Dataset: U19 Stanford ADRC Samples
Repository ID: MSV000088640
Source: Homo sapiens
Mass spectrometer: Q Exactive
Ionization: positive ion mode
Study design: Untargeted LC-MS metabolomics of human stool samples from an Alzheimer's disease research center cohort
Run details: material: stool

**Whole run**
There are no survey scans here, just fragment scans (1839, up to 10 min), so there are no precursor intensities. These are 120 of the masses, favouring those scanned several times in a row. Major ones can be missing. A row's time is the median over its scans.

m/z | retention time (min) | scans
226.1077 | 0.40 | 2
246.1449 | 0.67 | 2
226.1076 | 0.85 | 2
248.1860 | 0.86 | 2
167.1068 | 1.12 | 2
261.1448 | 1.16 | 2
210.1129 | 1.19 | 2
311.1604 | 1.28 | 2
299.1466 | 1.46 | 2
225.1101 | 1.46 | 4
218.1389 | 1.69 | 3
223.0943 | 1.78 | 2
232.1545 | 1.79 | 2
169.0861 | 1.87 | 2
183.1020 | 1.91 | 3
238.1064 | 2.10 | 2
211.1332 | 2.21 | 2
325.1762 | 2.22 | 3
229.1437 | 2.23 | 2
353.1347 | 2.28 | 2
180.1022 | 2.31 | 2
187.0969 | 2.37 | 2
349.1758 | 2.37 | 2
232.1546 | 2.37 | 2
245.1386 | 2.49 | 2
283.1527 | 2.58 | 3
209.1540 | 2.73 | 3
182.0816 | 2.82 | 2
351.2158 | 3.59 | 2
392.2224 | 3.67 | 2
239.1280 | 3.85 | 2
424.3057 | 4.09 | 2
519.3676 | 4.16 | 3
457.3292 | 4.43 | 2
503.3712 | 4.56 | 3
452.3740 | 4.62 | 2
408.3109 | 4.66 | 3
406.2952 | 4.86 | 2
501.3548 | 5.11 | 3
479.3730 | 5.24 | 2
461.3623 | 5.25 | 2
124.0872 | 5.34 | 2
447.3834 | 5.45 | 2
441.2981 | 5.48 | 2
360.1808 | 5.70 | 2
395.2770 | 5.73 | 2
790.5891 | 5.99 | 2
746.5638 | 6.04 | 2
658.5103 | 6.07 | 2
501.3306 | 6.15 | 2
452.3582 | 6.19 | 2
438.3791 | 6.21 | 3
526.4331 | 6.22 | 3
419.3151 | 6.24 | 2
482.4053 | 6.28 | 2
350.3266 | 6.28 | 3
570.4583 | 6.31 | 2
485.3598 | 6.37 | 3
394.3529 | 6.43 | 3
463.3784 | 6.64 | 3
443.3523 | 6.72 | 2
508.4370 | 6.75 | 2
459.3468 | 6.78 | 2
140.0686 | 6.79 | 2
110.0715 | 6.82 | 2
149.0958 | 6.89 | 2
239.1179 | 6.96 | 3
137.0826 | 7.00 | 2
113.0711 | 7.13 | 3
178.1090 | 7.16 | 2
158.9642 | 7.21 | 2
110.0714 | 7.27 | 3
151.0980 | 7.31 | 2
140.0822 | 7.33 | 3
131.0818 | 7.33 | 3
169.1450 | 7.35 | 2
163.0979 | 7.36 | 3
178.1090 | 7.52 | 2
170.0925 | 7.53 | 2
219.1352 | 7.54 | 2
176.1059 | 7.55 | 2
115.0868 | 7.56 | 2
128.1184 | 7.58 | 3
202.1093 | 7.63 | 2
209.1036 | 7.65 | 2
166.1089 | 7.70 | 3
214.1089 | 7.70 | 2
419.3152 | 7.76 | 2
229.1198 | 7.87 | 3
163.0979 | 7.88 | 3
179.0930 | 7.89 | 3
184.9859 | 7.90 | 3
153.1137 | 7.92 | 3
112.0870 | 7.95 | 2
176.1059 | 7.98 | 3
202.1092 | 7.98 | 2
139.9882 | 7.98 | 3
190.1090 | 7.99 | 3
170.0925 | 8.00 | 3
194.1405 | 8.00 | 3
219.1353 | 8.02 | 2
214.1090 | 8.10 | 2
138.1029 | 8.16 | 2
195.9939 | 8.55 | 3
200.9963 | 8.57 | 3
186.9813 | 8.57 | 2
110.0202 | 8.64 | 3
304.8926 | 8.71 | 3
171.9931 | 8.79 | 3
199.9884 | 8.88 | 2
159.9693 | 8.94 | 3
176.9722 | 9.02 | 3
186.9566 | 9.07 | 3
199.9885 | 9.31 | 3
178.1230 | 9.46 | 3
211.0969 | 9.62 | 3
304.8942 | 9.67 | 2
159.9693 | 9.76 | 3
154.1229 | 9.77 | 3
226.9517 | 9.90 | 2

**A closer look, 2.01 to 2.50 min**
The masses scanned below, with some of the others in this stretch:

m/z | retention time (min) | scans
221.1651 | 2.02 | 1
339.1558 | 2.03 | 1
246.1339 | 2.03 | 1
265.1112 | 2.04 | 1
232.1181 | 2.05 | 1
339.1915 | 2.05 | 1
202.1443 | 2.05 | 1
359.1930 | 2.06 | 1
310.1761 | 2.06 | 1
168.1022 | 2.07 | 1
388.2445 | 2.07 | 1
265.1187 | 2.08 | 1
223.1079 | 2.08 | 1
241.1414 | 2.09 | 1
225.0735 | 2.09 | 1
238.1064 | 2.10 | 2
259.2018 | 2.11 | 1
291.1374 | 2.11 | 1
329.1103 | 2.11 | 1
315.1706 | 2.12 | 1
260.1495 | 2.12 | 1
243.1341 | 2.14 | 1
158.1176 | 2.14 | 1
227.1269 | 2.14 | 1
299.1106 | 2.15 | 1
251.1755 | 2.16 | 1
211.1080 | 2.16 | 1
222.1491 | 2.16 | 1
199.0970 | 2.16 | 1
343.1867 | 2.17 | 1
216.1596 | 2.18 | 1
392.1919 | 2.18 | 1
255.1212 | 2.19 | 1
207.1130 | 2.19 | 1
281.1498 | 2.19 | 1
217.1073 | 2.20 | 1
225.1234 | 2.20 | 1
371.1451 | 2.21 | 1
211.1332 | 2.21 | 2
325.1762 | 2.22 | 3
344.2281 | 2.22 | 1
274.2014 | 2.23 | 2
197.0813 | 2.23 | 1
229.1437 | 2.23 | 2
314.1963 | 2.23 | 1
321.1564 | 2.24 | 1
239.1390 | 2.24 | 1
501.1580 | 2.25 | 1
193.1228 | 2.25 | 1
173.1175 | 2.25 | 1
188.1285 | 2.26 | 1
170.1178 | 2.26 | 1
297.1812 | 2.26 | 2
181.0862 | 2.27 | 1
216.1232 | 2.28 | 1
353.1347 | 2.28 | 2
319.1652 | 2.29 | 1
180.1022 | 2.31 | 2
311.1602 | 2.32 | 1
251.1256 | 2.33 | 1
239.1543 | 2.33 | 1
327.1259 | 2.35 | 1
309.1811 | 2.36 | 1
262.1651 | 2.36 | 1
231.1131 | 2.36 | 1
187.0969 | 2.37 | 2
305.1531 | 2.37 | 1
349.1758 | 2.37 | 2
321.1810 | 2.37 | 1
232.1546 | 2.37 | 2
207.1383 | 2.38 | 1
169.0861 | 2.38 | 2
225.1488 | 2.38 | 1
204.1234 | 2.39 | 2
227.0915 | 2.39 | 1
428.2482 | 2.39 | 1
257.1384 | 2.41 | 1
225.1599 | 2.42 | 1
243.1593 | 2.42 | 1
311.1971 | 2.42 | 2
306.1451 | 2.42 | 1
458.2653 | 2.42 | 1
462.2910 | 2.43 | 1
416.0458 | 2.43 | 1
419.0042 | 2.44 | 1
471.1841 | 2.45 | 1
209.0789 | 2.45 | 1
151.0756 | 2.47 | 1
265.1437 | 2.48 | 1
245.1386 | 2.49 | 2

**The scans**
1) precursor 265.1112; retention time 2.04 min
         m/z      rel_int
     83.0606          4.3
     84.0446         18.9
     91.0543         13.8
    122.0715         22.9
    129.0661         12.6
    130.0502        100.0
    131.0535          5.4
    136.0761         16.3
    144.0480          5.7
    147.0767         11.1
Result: By mass alone: 136.0761 C8H10NO+, 122.0715 C6H8N3+, 91.0543 C7H7+, 84.0446 C4H6NO+. No formula scored well. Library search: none.

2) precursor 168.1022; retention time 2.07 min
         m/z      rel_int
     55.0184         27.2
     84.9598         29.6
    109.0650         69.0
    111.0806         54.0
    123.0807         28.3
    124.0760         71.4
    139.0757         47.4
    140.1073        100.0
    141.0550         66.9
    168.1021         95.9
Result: Ion formula C9H14NO2+; adduct and structure open.
Possible structures for C9H13NO2 [M+H]+ (probability):
28% Azaspirodecanedione, O=C1CC2(CCCC2)CC(=O)N1
72% other
Peak assignments:
168.1021 C9H14NO2+ precursor
140.1073 C8H14NO+ loss of CO
139.0757 C8H11O2+ loss of CH3N
124.0760 C7H10NO+ loss of C2H4O
123.0807 C8H11O+ loss of CH3NO
111.0806 C7H11O+ loss of C2H3NO
109.0650 C7H9O+ loss of C2H5NO
55.0184 C3H3O+

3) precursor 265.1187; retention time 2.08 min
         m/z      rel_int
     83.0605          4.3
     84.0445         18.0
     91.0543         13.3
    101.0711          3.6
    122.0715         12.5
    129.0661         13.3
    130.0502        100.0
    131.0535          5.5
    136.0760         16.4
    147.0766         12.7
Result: [M+H]+, C13H16N2O4, NC(=O)CCC(NC(=O)Cc1ccccc1)C(=O)O, Phenylacetylglutamine [level 2]. Belongs to Carboxylic acids and derivatives.
Peak assignments:
147.0766 C5H11N2O3+ (piece *NC(CCC(N)=O)C(=O)O)
136.0760 C8H10NO+ (piece *NC(=O)Cc1ccccc1)
130.0502 C5H8NO3+ (piece *C(CCC(N)=O)C(=O)O)
129.0661 C5H9N2O2+
101.0711 C4H9N2O+
91.0543 C7H7+ benzyl/tropylium
84.0445 C4H6NO+
83.0605 C4H7N2+

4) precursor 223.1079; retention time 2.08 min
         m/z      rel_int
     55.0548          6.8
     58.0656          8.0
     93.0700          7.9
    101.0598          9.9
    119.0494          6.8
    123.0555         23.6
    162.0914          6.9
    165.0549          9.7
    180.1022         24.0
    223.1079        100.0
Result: Ion formula C11H15N2O3+; adduct and structure open.
Peak assignments:
223.1079 C11H15N2O3+ precursor
180.1022 C10H14NO2+ loss of HNCO
165.0549 C9H9O3+ loss of C2H6N2
162.0914 C10H12NO+ loss of CH3NO2
123.0555 C6H7N2O+
119.0494 C8H7O+
101.0598 C5H9O2+
93.0700 C7H9+
58.0656 C3H8N+
55.0548 C4H7+

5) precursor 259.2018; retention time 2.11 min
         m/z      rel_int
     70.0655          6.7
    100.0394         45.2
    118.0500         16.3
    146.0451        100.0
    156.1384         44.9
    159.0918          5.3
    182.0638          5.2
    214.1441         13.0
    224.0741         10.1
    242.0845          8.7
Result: Mass differences fit C2H7N to 214.1441. By mass alone: 156.1384 C9H18NO+, 118.0500 C4H8NO3+, 100.0394 C4H6NO2+, 70.0655 C4H8N+. No formula scored well. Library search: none.

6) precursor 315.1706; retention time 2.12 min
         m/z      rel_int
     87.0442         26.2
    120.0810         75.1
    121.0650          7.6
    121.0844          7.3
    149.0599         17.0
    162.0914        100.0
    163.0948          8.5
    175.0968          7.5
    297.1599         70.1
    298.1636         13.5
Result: Likely formula C18H22N2O3 ([M+H]+, ion C18H23N2O3+).
Peak assignments:
297.1599 C18H21N2O2+ loss of H2O
162.0914 C10H12NO+
149.0599 C9H9O2+
121.0650 C8H9O+
120.0810 C8H10N+
87.0442 C4H7O2+

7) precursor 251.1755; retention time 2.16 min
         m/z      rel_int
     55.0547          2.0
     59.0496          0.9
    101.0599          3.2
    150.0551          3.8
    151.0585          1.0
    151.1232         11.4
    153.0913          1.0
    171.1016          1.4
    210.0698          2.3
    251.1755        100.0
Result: Ion formula C14H23N2O2+; adduct and structure open.
Peak assignments:
251.1755 C14H23N2O2+ precursor
153.0913 C9H13O2+ loss of C5H10N2
151.1232 C9H15N2+
150.0551 C8H8NO2+
101.0599 C5H9O2+
59.0496 C3H7O+
55.0547 C4H7+

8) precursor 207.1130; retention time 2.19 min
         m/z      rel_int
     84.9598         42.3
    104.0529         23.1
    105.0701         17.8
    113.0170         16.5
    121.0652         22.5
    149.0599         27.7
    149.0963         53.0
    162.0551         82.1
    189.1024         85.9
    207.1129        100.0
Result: Ion formula C11H15N2O2+; adduct and structure open.
Peak assignments:
207.1129 C11H15N2O2+ precursor
189.1024 C11H13N2O+ loss of H2O
162.0551 C9H8NO2+ loss of C2H7N
149.0963 C10H13O+ loss of CH2N2O
149.0599 C9H9O2+ loss of C2H6N2
121.0652 C8H9O+ loss of C3H6N2O
105.0701 C8H9+

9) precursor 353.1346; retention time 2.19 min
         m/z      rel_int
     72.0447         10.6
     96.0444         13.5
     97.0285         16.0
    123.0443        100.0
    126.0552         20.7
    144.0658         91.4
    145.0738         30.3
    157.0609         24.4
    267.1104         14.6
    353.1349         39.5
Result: Ion formula C16H21N2O7+; adduct and structure open.
Peak assignments:
353.1349 C16H21N2O7+ precursor
267.1104 C13H17NO5+•
157.0609 C6H9N2O3+
144.0658 C6H10NO3+
126.0552 C6H8NO2+
123.0443 C7H7O2+
97.0285 C5H5O2+
96.0444 C5H6NO+
72.0447 C3H6NO+

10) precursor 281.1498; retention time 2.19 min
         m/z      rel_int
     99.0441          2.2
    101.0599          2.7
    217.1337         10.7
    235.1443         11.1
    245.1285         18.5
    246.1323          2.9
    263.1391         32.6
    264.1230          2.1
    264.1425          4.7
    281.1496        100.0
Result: Likely formula C14H20N2O4 ([M+H]+, ion C14H21N2O4+).
Peak assignments:
281.1496 C14H21N2O4+ precursor
264.1230 C14H18NO4+ loss of NH3
263.1391 C14H19N2O3+ loss of H2O
245.1285 C14H17N2O2+ loss of 2 H2O
235.1443 C13H19N2O2+ loss of CH2O2
217.1337 C13H17N2O+ loss of CH2O2 + H2O
101.0599 C5H9O2+
99.0441 C5H7O2+

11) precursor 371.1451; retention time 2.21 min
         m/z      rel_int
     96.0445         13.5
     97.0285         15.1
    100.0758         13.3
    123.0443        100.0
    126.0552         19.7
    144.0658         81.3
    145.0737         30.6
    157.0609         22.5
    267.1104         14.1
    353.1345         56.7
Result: Likely formula C16H22N2O8 ([M+H]+, ion C16H23N2O8+).
Peak assignments:
353.1345 C16H21N2O7+ loss of H2O
267.1104 C13H17NO5+•
157.0609 C6H9N2O3+
144.0658 C6H10NO3+
126.0552 C6H8NO2+
123.0443 C7H7O2+
100.0758 C5H10NO+
97.0285 C5H5O2+
96.0445 C5H6NO+

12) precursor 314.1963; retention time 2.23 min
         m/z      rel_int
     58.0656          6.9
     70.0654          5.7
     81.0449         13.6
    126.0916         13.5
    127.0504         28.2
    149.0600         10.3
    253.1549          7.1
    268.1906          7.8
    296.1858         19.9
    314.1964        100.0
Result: Tentative composition C16H28NO5+.
Peak assignments:
314.1964 C16H28NO5+ precursor
296.1858 C16H26NO4+ loss of H2O
268.1906 C15H26NO3+ loss of CH2O2
149.0600 C9H9O2+
126.0916 C7H12NO+
70.0654 C4H8N+
58.0656 C3H8N+

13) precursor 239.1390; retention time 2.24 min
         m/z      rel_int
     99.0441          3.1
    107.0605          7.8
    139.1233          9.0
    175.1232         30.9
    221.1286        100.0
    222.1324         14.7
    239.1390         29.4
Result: Likely formula C12H18N2O3 ([M+H]+, ion C12H19N2O3+). Likely class: Carboxylic acids and derivatives.
Peak assignments:
239.1390 C12H19N2O3+ precursor
221.1286 C12H17N2O2+ loss of H2O
175.1232 C11H15N2+ loss of CH2O2 + H2O
139.1233 C8H15N2+
107.0605 C6H7N2+

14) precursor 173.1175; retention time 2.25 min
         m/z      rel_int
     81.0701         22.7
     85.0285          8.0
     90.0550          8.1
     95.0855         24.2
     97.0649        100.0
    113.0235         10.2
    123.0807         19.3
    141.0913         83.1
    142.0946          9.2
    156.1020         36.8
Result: Likely formula C9H16O3 ([M+H]+, ion C9H17O3+).
Possible structures for C9H16O3 [M+H]+ (probability):
11% methyl 3-(oxan-3-yl)propanoate, COC(=O)CCC1CCCOC1
89% other
Peak assignments:
141.0913 C8H13O2+ loss of CH4O
123.0807 C8H11O+
97.0649 C6H9O+ loss of C3H8O2
95.0855 C7H11+ loss of C2H6O3
85.0285 C4H5O2+ loss of C5H12O
81.0701 C6H9+ loss of C3H8O3

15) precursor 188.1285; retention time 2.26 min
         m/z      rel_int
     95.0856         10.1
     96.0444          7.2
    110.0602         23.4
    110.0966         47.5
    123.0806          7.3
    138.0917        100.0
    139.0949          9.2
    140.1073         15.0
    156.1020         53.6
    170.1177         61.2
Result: Likely formula C9H17NO3 ([M+H]+, ion C9H18NO3+).
Peak assignments:
170.1177 C9H16NO2+ loss of H2O
156.1020 C8H14NO2+ loss of CH4O
140.1073 C8H14NO+ loss of CH4O2
138.0917 C8H12NO+
123.0806 C8H11O+
110.0966 C7H12N+ loss of C2H6O3
110.0602 C6H8NO+
96.0444 C5H6NO+
95.0856 C7H11+ loss of C2H7NO3

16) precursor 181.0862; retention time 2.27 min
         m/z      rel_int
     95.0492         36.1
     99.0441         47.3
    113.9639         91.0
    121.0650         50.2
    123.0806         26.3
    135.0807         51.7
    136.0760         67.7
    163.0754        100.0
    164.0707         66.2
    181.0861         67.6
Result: Ion formula C10H13O3+; adduct and structure open.
Peak assignments:
181.0861 C10H13O3+ precursor
163.0754 C10H11O2+ loss of H2O
135.0807 C9H11O+ loss of CH2O2
123.0806 C8H11O+ loss of C2H2O2
121.0650 C8H9O+ loss of C2H4O2
99.0441 C5H7O2+ loss of C5H6O
95.0492 C6H7O+ loss of C4H6O2

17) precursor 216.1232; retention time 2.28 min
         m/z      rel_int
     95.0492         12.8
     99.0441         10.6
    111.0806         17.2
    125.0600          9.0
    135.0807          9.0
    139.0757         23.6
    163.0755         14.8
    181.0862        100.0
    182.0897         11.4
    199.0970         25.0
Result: Likely formula C10H14O4 ([M+NH4]+, ion C10H18NO4+).
Possible structures for C10H14O4 [M+NH4]+ (probability):
15% 1-(2-methyl-5-oxooxolan-2-yl)pentane-1,4-dione, CC(=O)CCC(=O)C1(C)CCC(=O)O1
3% 5-methyl-5-[(5-oxooxolan-2-yl)methyl]oxolan-2-one, CC1(CC2CCC(=O)O2)CCC(=O)O1
82% other
Peak assignments:
199.0970 C10H15O4+ loss of NH3
181.0862 C10H13O3+ loss of H2O + NH3
163.0755 C10H11O2+ loss of 2 H2O + NH3
139.0757 C8H11O2+ loss of C2H7NO2
135.0807 C9H11O+
125.0600 C7H9O2+ loss of C3H9NO2
111.0806 C7H11O+
99.0441 C5H7O2+
95.0492 C6H7O+

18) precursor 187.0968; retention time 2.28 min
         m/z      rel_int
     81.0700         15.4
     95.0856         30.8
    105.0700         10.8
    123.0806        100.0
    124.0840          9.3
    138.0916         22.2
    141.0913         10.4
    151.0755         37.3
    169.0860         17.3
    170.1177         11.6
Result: Ion formula C9H15O4+; adduct and structure open.
Peak assignments:
169.0860 C9H13O3+ loss of H2O
151.0755 C9H11O2+ loss of 2 H2O
141.0913 C8H13O2+ loss of CH2O2
123.0806 C8H11O+ loss of CH2O2 + H2O
105.0700 C8H9+
95.0856 C7H11+ loss of C2H4O4
81.0700 C6H9+

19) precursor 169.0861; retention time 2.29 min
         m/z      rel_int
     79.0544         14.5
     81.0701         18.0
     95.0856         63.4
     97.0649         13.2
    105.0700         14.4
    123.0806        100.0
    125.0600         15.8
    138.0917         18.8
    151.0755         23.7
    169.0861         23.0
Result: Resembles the [M+H]+ spectrum of Terrein (CCCC1CC(=O)C(=O)C1=O, m/z 155.0703); the precursor differs by +CH2. Ion C9H13O3+, neutral C9H12O3. The formula is firmer than the structure.
Peak assignments:
169.0861 C9H13O3+ precursor
151.0755 C9H11O2+ loss of H2O
125.0600 C7H9O2+ loss of C2H4O
123.0806 C8H11O+ loss of CH2O2
105.0700 C8H9+ loss of CH2O2 + H2O
97.0649 C6H9O+ loss of C3H4O2
95.0856 C7H11+ loss of C2H2O3
81.0701 C6H9+ loss of C3H4O3
79.0544 C6H7+ loss of C3H6O3

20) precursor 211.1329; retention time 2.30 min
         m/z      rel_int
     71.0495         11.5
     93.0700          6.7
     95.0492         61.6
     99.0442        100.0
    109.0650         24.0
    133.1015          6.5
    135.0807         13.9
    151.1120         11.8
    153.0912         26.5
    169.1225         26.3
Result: Ion formula C12H19O3+; adduct and structure open.
Peak assignments:
169.1225 C10H17O2+ loss of C2H2O
153.0912 C9H13O2+ loss of C3H6O
151.1120 C10H15O+ loss of C2H4O2
135.0807 C9H11O+ loss of C3H8O2
133.1015 C10H13+ loss of C2H6O3
109.0650 C7H9O+
99.0442 C5H7O2+
95.0492 C6H7O+
93.0700 C7H9+
71.0495 C4H7O+

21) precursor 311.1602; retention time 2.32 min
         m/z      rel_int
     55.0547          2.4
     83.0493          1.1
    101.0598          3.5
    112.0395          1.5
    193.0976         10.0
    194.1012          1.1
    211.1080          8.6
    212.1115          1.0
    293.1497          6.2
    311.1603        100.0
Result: Tentative composition C15H23N2O5+.
Possible structures for C15H22N2O5 [M+H]+ (probability):
31% 5-[[3-(4-carboxybutoxy)-2-pyridinyl]amino]pentanoic acid, O=C(O)CCCCNc1ncccc1OCCCCC(=O)O
3% O=C(O)CCCCN(CCCCC(=O)O)c1ncccc1O (in silico)
66% other
Peak assignments:
311.1603 C15H23N2O5+ precursor
293.1497 C15H21N2O4+ loss of H2O
211.1080 C10H15N2O3+
193.0976 C10H13N2O2+
112.0395 C5H6NO2+
101.0598 C5H9O2+
83.0493 C5H7O+
55.0547 C4H7+

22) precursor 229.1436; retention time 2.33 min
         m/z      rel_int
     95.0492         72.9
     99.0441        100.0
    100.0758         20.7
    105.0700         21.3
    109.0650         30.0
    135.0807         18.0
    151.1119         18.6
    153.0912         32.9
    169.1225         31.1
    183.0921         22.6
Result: Likely formula C12H20O4 ([M+H]+, ion C12H21O4+).
Peak assignments:
169.1225 C10H17O2+ loss of C2H4O2
153.0912 C9H13O2+ loss of C3H8O2
151.1119 C10H15O+ loss of C2H6O3
135.0807 C9H11O+
109.0650 C7H9O+
105.0700 C8H9+
99.0441 C5H7O2+
95.0492 C6H7O+

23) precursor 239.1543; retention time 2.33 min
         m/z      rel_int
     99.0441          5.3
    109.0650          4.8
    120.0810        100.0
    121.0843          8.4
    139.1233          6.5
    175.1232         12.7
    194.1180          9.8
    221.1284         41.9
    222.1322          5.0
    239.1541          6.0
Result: Tentative composition C16H19N2+.
Peak assignments:
239.1541 C16H19N2+ precursor
175.1232 C11H15N2+ loss of C5H4
139.1233 C8H15N2+
120.0810 C8H10N+

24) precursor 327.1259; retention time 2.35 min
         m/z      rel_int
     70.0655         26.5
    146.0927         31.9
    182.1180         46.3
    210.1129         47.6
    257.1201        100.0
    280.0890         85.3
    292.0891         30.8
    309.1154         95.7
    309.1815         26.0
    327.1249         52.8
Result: Likely formula C19H19ClN2O ([M+H]+, ion C19H20ClN2O+). Likely class: Benzazepines.
Possible structures for C19H19ClN2O [M+H]+ (probability):
8% OC1Cc2cccnc2C(=C2CCNCC2)c2ccc(Cl)cc21
7% OC1Cc2cc(Cl)ccc2C(=C2CCNCC2)c2ncccc21
85% other
Peak assignments:
327.1249 C19H20ClN2O+ precursor
309.1154 C19H18ClN2+ loss of H2O
292.0891 C19H15ClN+ loss of H2O + NH3
280.0890 C18H15ClN+ loss of CH5NO
257.1201 C19H15N+•
70.0655 C4H8N+

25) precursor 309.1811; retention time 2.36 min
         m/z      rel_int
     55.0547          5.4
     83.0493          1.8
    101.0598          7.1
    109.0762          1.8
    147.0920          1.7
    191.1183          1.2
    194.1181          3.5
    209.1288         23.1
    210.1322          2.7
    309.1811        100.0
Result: Tentative composition C16H25N2O4+.
Peak assignments:
309.1811 C16H25N2O4+ precursor
209.1288 C11H17N2O2+
194.1181 C11H16NO2+
191.1183 C11H15N2O+
147.0920 C9H11N2+
109.0762 C6H9N2+
101.0598 C5H9O2+
83.0493 C5H7O+
55.0547 C4H7+

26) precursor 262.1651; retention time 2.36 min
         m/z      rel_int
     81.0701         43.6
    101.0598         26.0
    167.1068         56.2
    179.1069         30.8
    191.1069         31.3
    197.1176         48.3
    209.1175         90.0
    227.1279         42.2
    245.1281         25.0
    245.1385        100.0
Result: Ion formula C12H24NO5+; adduct and structure open.
Peak assignments:
245.1385 C12H21O5+ loss of NH3
227.1279 C12H19O4+ loss of H2O + NH3
209.1175 C12H17O3+ loss of 2 H2O + NH3
197.1176 C11H17O3+
191.1069 C12H15O2+
179.1069 C11H15O2+
167.1068 C10H15O2+
101.0598 C5H9O2+
81.0701 C6H9+

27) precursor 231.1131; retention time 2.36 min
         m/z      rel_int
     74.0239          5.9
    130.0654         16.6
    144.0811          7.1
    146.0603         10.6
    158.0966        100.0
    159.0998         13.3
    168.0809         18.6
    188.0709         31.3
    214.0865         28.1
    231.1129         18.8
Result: Putatively Tetrahydroharman-3-carboxylic acid (C13H14N2O2, [M+H]+): CC1NC(C(=O)O)Cc2c1[nH]c1ccccc21. Class: Alkaloids and derivatives > Harmala alkaloids.
Peak assignments:
231.1129 C13H15N2O2+ precursor
214.0865 C13H12NO2+ loss of NH3
188.0709 C11H10NO2+ loss of C2H5N
168.0809 C12H10N+ loss of CH5NO2
158.0966 C11H12N+ loss of C2H3NO2
146.0603 C9H8NO+ loss of C4H7NO
144.0811 C10H10N+ loss of C3H5NO2
130.0654 C9H8N+ indolylmethyl (quinolinium)
74.0239 C2H4NO2+

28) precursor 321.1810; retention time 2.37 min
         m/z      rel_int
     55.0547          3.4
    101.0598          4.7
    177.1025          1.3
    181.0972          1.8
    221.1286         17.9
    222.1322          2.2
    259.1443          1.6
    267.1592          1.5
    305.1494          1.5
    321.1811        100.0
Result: Ion formula C17H25N2O4+; adduct and structure open. This ion alone may not settle the call.
Peak assignments:
321.1811 C17H25N2O4+ precursor
305.1494 C16H21N2O4+ loss of CH4
267.1592 C15H23O4+ loss of C2H2N2
259.1443 C15H19N2O2+ loss of C2H6O2
221.1286 C12H17N2O2+
181.0972 C9H13N2O2+
177.1025 C10H13N2O+
101.0598 C5H9O2+
55.0547 C4H7+

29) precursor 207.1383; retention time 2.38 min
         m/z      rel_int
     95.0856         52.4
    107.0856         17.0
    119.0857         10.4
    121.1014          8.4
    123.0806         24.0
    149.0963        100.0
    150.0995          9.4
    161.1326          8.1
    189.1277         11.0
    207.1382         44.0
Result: Ion formula C13H19O2+; adduct and structure open.
Peak assignments:
207.1382 C13H19O2+ precursor
189.1277 C13H17O+ loss of H2O
161.1326 C12H17+ loss of CH2O2
149.0963 C10H13O+ loss of C3H6O
123.0806 C8H11O+ loss of C5H8O
121.1014 C9H13+ loss of C4H6O2
119.0857 C9H11+ loss of C4H8O2
107.0856 C8H11+
95.0856 C7H11+

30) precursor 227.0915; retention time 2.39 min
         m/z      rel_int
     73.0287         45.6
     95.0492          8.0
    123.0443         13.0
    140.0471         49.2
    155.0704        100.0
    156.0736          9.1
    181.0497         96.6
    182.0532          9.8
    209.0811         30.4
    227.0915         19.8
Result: Likely formula C11H14O5 ([M+H]+, ion C11H15O5+). Likely class: Organooxygen compounds.
Possible structures for C11H14O5 [M+H]+ (probability):
44% COc1cc(C(=O)CCO)cc(OC)c1O
3% COc1cc(C(=O)CCO)cc(CO)c1O
53% other
Peak assignments:
227.0915 C11H15O5+ precursor
209.0811 C11H13O4+ loss of H2O
181.0497 C9H9O4+ loss of C2H6O
155.0704 C8H11O3+ loss of C3H4O2
140.0471 C7H8O3+•
123.0443 C7H7O2+
95.0492 C6H7O+
73.0287 C3H5O2+

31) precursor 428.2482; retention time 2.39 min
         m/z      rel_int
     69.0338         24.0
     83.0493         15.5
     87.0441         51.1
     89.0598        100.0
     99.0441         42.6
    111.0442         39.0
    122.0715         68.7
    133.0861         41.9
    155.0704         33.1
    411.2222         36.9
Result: Likely formula C18H34O10 ([M+NH4]+, ion C18H38NO10+).
Peak assignments:
411.2222 C18H35O10+ loss of NH3
155.0704 C8H11O3+
133.0861 C6H13O3+
111.0442 C6H7O2+
99.0441 C5H7O2+
89.0598 C4H9O2+
87.0441 C4H7O2+
83.0493 C5H7O+
69.0338 C4H5O+

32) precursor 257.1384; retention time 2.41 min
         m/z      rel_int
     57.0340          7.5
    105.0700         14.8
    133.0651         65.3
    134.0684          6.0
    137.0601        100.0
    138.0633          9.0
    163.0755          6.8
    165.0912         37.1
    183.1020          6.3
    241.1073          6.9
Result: Ion formula C13H21O5+; adduct and structure open.
Peak assignments:
241.1073 C12H17O5+ loss of CH4
183.1020 C10H15O3+ loss of C3H6O2
165.0912 C10H13O2+ loss of C3H8O3
163.0755 C10H11O2+
137.0601 C8H9O2+
133.0651 C9H9O+
105.0700 C8H9+
57.0340 C3H5O+

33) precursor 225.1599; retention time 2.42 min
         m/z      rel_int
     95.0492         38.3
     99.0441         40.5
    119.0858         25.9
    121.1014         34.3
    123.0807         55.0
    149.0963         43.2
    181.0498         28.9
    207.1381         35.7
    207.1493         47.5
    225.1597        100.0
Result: Tentative composition C12H21N2O2+.
Peak assignments:
225.1597 C12H21N2O2+ precursor
207.1493 C12H19N2O+ loss of H2O
149.0963 C10H13O+ loss of C2H8N2O
123.0807 C8H11O+
121.1014 C9H13+
119.0858 C9H11+
99.0441 C5H7O2+
95.0492 C6H7O+

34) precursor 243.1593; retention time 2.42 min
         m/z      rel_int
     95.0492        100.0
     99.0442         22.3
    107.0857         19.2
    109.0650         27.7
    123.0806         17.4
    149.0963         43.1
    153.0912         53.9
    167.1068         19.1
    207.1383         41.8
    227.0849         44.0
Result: Likely formula C13H22O4 ([M+H]+, ion C13H23O4+).
Peak assignments:
207.1383 C13H19O2+ loss of 2 H2O
167.1068 C10H15O2+ loss of C3H8O2
153.0912 C9H13O2+ loss of C4H10O2
149.0963 C10H13O+
123.0806 C8H11O+
109.0650 C7H9O+
107.0857 C8H11+
99.0442 C5H7O2+
95.0492 C6H7O+

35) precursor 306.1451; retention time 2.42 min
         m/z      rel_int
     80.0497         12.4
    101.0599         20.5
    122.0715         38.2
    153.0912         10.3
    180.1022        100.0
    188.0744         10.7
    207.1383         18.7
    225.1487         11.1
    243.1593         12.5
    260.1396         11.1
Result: Mass differences fit CH2O2 to 260.1396. Ranked ion formulas (unconfirmed): C15H20N3O4+, score 0.89. If right, neutral C15H19N3O4, [M+H]+. If C15H20N3O4+: fragment formulas: 260.1396 C14H18N3O2+, 207.1383 C13H19O2+, 180.1022 C10H14NO2+, 153.0912 C9H13O2+, 122.0715 C6H8N3+, 101.0599 C5H9O2+, 80.0497 C5H6N+. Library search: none.

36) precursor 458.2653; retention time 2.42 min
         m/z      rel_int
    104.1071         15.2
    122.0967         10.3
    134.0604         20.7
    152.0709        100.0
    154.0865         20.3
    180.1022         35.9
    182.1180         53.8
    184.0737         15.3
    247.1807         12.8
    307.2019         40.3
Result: Tentative composition C25H36N3O5+.
Peak assignments:
307.2019 C17H27N2O3+
247.1807 C15H23N2O+
182.1180 C10H16NO2+
180.1022 C10H14NO2+
154.0865 C8H12NO2+
152.0709 C8H10NO2+
134.0604 C8H8NO+
122.0967 C8H12N+
104.1071 C5H14NO+

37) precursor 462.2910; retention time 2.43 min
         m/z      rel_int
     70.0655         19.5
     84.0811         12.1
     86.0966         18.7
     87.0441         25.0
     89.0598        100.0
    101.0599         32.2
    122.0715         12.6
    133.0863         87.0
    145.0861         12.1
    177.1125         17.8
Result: Likely formula C19H40O11 ([M+NH4]+, ion C19H44NO11+).
Peak assignments:
177.1125 C8H17O4+
145.0861 C7H13O3+
133.0863 C6H13O3+
101.0599 C5H9O2+
89.0598 C4H9O2+
87.0441 C4H7O2+

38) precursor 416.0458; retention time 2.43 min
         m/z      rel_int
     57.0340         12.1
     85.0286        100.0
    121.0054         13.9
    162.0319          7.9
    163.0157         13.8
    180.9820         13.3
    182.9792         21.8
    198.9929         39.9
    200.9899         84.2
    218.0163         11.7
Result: Tentatively Sucralose, OCC1OC(OC2(CCl)OC(CCl)C(O)C2O)C(O)C(O)C1Cl or a related isomer (C12H19Cl3O8, [M+NH4]+). The selected precursor is its M+2 isotope peak.

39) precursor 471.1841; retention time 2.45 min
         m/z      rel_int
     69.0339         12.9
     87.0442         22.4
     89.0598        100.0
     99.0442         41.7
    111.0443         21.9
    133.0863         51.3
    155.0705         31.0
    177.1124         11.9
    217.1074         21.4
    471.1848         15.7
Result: Likely formula C20H32O11 ([M+Na]+, ion C20H32NaO11+).
Possible structures for C20H32O11 [M+Na]+ (probability):
8% COc1cc(CCCO)cc(OC)c1OC(CO)COC1OC(CO)C(O)C(O)C1O (in silico)
6% COc1cc(OC(CO)COC2OC(CO)C(O)C(O)C2O)c(OC)cc1CCCO
86% other
Peak assignments:
471.1848 C20H32NaO11+ precursor
217.1074 C10H17O5+
177.1124 C8H17O4+
155.0705 C8H11O3+
133.0863 C6H13O3+
111.0443 C6H7O2+
99.0442 C5H7O2+
89.0598 C4H9O2+
87.0442 C4H7O2+
69.0339 C4H5O+

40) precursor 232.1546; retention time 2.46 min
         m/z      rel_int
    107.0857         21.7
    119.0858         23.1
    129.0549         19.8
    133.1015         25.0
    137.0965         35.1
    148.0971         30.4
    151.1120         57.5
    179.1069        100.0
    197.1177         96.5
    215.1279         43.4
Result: Ion formula C11H22NO4+; adduct and structure open.
Peak assignments:
215.1279 C11H19O4+ loss of NH3
197.1177 C11H17O3+ loss of H2O + NH3
179.1069 C11H15O2+ loss of 2 H2O + NH3
151.1120 C10H15O+
137.0965 C9H13O+
133.1015 C10H13+
129.0549 C6H9O3+
119.0858 C9H11+
107.0857 C8H11+

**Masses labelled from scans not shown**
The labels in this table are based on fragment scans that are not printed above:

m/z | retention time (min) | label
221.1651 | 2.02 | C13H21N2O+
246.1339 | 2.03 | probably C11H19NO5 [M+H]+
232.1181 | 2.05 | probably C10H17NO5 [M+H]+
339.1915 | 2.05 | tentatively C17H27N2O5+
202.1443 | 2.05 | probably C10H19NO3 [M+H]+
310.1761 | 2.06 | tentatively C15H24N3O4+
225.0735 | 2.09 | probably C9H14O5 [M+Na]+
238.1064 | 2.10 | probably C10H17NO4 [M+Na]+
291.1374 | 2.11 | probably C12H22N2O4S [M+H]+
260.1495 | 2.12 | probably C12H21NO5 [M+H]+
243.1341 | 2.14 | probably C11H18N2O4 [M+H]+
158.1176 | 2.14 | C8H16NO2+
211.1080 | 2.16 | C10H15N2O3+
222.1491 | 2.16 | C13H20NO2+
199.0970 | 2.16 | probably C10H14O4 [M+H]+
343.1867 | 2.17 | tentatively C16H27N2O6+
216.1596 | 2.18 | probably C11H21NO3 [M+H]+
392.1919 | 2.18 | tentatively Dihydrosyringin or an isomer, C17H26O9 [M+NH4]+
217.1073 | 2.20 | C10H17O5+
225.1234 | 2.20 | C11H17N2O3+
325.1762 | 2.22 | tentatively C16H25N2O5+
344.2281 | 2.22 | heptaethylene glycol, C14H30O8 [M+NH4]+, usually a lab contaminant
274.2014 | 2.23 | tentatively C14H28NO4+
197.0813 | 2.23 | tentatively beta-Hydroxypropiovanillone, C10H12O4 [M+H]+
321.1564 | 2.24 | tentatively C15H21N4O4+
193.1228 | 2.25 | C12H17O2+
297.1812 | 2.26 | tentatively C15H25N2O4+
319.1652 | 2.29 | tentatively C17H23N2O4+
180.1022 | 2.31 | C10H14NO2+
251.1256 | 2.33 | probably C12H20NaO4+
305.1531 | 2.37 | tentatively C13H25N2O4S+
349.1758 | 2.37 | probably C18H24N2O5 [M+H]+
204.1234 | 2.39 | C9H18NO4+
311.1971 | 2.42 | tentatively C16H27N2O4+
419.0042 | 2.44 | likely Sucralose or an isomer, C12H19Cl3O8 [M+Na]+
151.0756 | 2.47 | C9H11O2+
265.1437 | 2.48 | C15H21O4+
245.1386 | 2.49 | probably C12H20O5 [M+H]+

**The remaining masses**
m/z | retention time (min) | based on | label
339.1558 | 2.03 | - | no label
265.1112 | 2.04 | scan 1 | no label
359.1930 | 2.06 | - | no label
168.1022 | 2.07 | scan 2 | C9H14NO2+
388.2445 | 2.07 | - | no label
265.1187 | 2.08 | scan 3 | putatively Phenylacetylglutamine, C13H16N2O4 [M+H]+
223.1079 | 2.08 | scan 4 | C11H15N2O3+
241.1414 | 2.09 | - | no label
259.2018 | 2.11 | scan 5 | no label
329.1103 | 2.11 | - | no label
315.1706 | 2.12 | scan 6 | probably C18H22N2O3 [M+H]+
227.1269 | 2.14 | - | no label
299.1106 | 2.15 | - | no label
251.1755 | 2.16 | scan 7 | C14H23N2O2+
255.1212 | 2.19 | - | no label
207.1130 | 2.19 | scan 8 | C11H15N2O2+
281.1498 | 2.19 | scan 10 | probably C14H20N2O4 [M+H]+
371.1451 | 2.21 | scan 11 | probably C16H22N2O8 [M+H]+
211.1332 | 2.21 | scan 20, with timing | probably [M+H-H2O]+ of the molecule that gives 229.1437 (C12H20O4)
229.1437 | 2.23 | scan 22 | probably C12H20O4 [M+H]+
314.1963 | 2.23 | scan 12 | tentatively C16H28NO5+
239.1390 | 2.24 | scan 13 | probably C12H18N2O3 [M+H]+
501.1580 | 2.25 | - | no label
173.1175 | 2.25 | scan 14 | probably C9H16O3 [M+H]+
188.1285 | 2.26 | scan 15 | probably C9H17NO3 [M+H]+
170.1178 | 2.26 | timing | probably [M+H-H2O]+ of the molecule that gives 188.1285 (C9H17NO3)
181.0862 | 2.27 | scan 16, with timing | probably [M+H-H2O]+ of the molecule that gives 216.1232 (C10H14O4)
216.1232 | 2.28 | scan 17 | probably C10H14O4 [M+NH4]+
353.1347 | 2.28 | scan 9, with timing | probably [M+H-H2O]+ of the molecule that gives 371.1451 (C16H22N2O8)
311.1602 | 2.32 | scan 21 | tentatively C15H23N2O5+
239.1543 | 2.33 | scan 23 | tentatively C16H19N2+
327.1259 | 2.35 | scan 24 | probably C19H19ClN2O [M+H]+
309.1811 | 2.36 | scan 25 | tentatively C16H25N2O4+
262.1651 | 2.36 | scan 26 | C12H24NO5+
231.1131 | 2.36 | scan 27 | putatively Tetrahydroharman-3-carboxylic acid, C13H14N2O2 [M+H]+
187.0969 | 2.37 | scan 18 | C9H15O4+
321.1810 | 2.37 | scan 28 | probably C17H25N2O4+
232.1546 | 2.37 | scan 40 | C11H22NO4+
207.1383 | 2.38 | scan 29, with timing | probably [M+H-2H2O]+ of the molecule that gives 243.1593 (C13H22O4)
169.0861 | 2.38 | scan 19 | probably C9H12O3 [M+H]+
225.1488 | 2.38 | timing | probably [M+H-H2O]+ of the molecule that gives 243.1593 (C13H22O4)
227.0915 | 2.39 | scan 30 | probably C11H14O5 [M+H]+
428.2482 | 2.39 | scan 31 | probably C18H34O10 [M+NH4]+, in a PEG-type series, so probably a contaminant
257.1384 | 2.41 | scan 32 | C13H21O5+
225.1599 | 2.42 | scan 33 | tentatively C12H21N2O2+
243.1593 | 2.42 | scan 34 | probably C13H22O4 [M+H]+
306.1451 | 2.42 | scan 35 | no label
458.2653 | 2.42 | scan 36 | tentatively C25H36N3O5+
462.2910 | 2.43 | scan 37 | probably C19H40O11 [M+NH4]+
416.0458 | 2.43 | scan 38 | perhaps an isotope peak of C12H23Cl3NO8+
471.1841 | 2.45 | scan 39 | probably C20H32O11 [M+Na]+
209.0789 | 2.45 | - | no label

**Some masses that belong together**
- At 2.21 min, 2 masses probably come from one molecule, C16H22N2O8: 371.1451 [M+H]+ and 353.1347 [M+H-H2O]+.
- At 2.23 min, 2 masses probably come from one molecule, C12H20O4: 229.1437 [M+H]+ and 211.1332 [M+H-H2O]+.
- At 2.26 min, 2 masses probably come from one molecule, C9H17NO3: 188.1285 [M+H]+ and 170.1178 [M+H-H2O]+.
- At 2.28 min, 2 masses probably come from one molecule, C10H14O4: 216.1232 [M+NH4]+ and 181.0862 [M+H-H2O]+.
- At 2.42 min, 3 masses probably come from one molecule, C13H22O4: 243.1593 [M+H]+, 225.1488 [M+H-H2O]+ and 207.1383 [M+H-2H2O]+.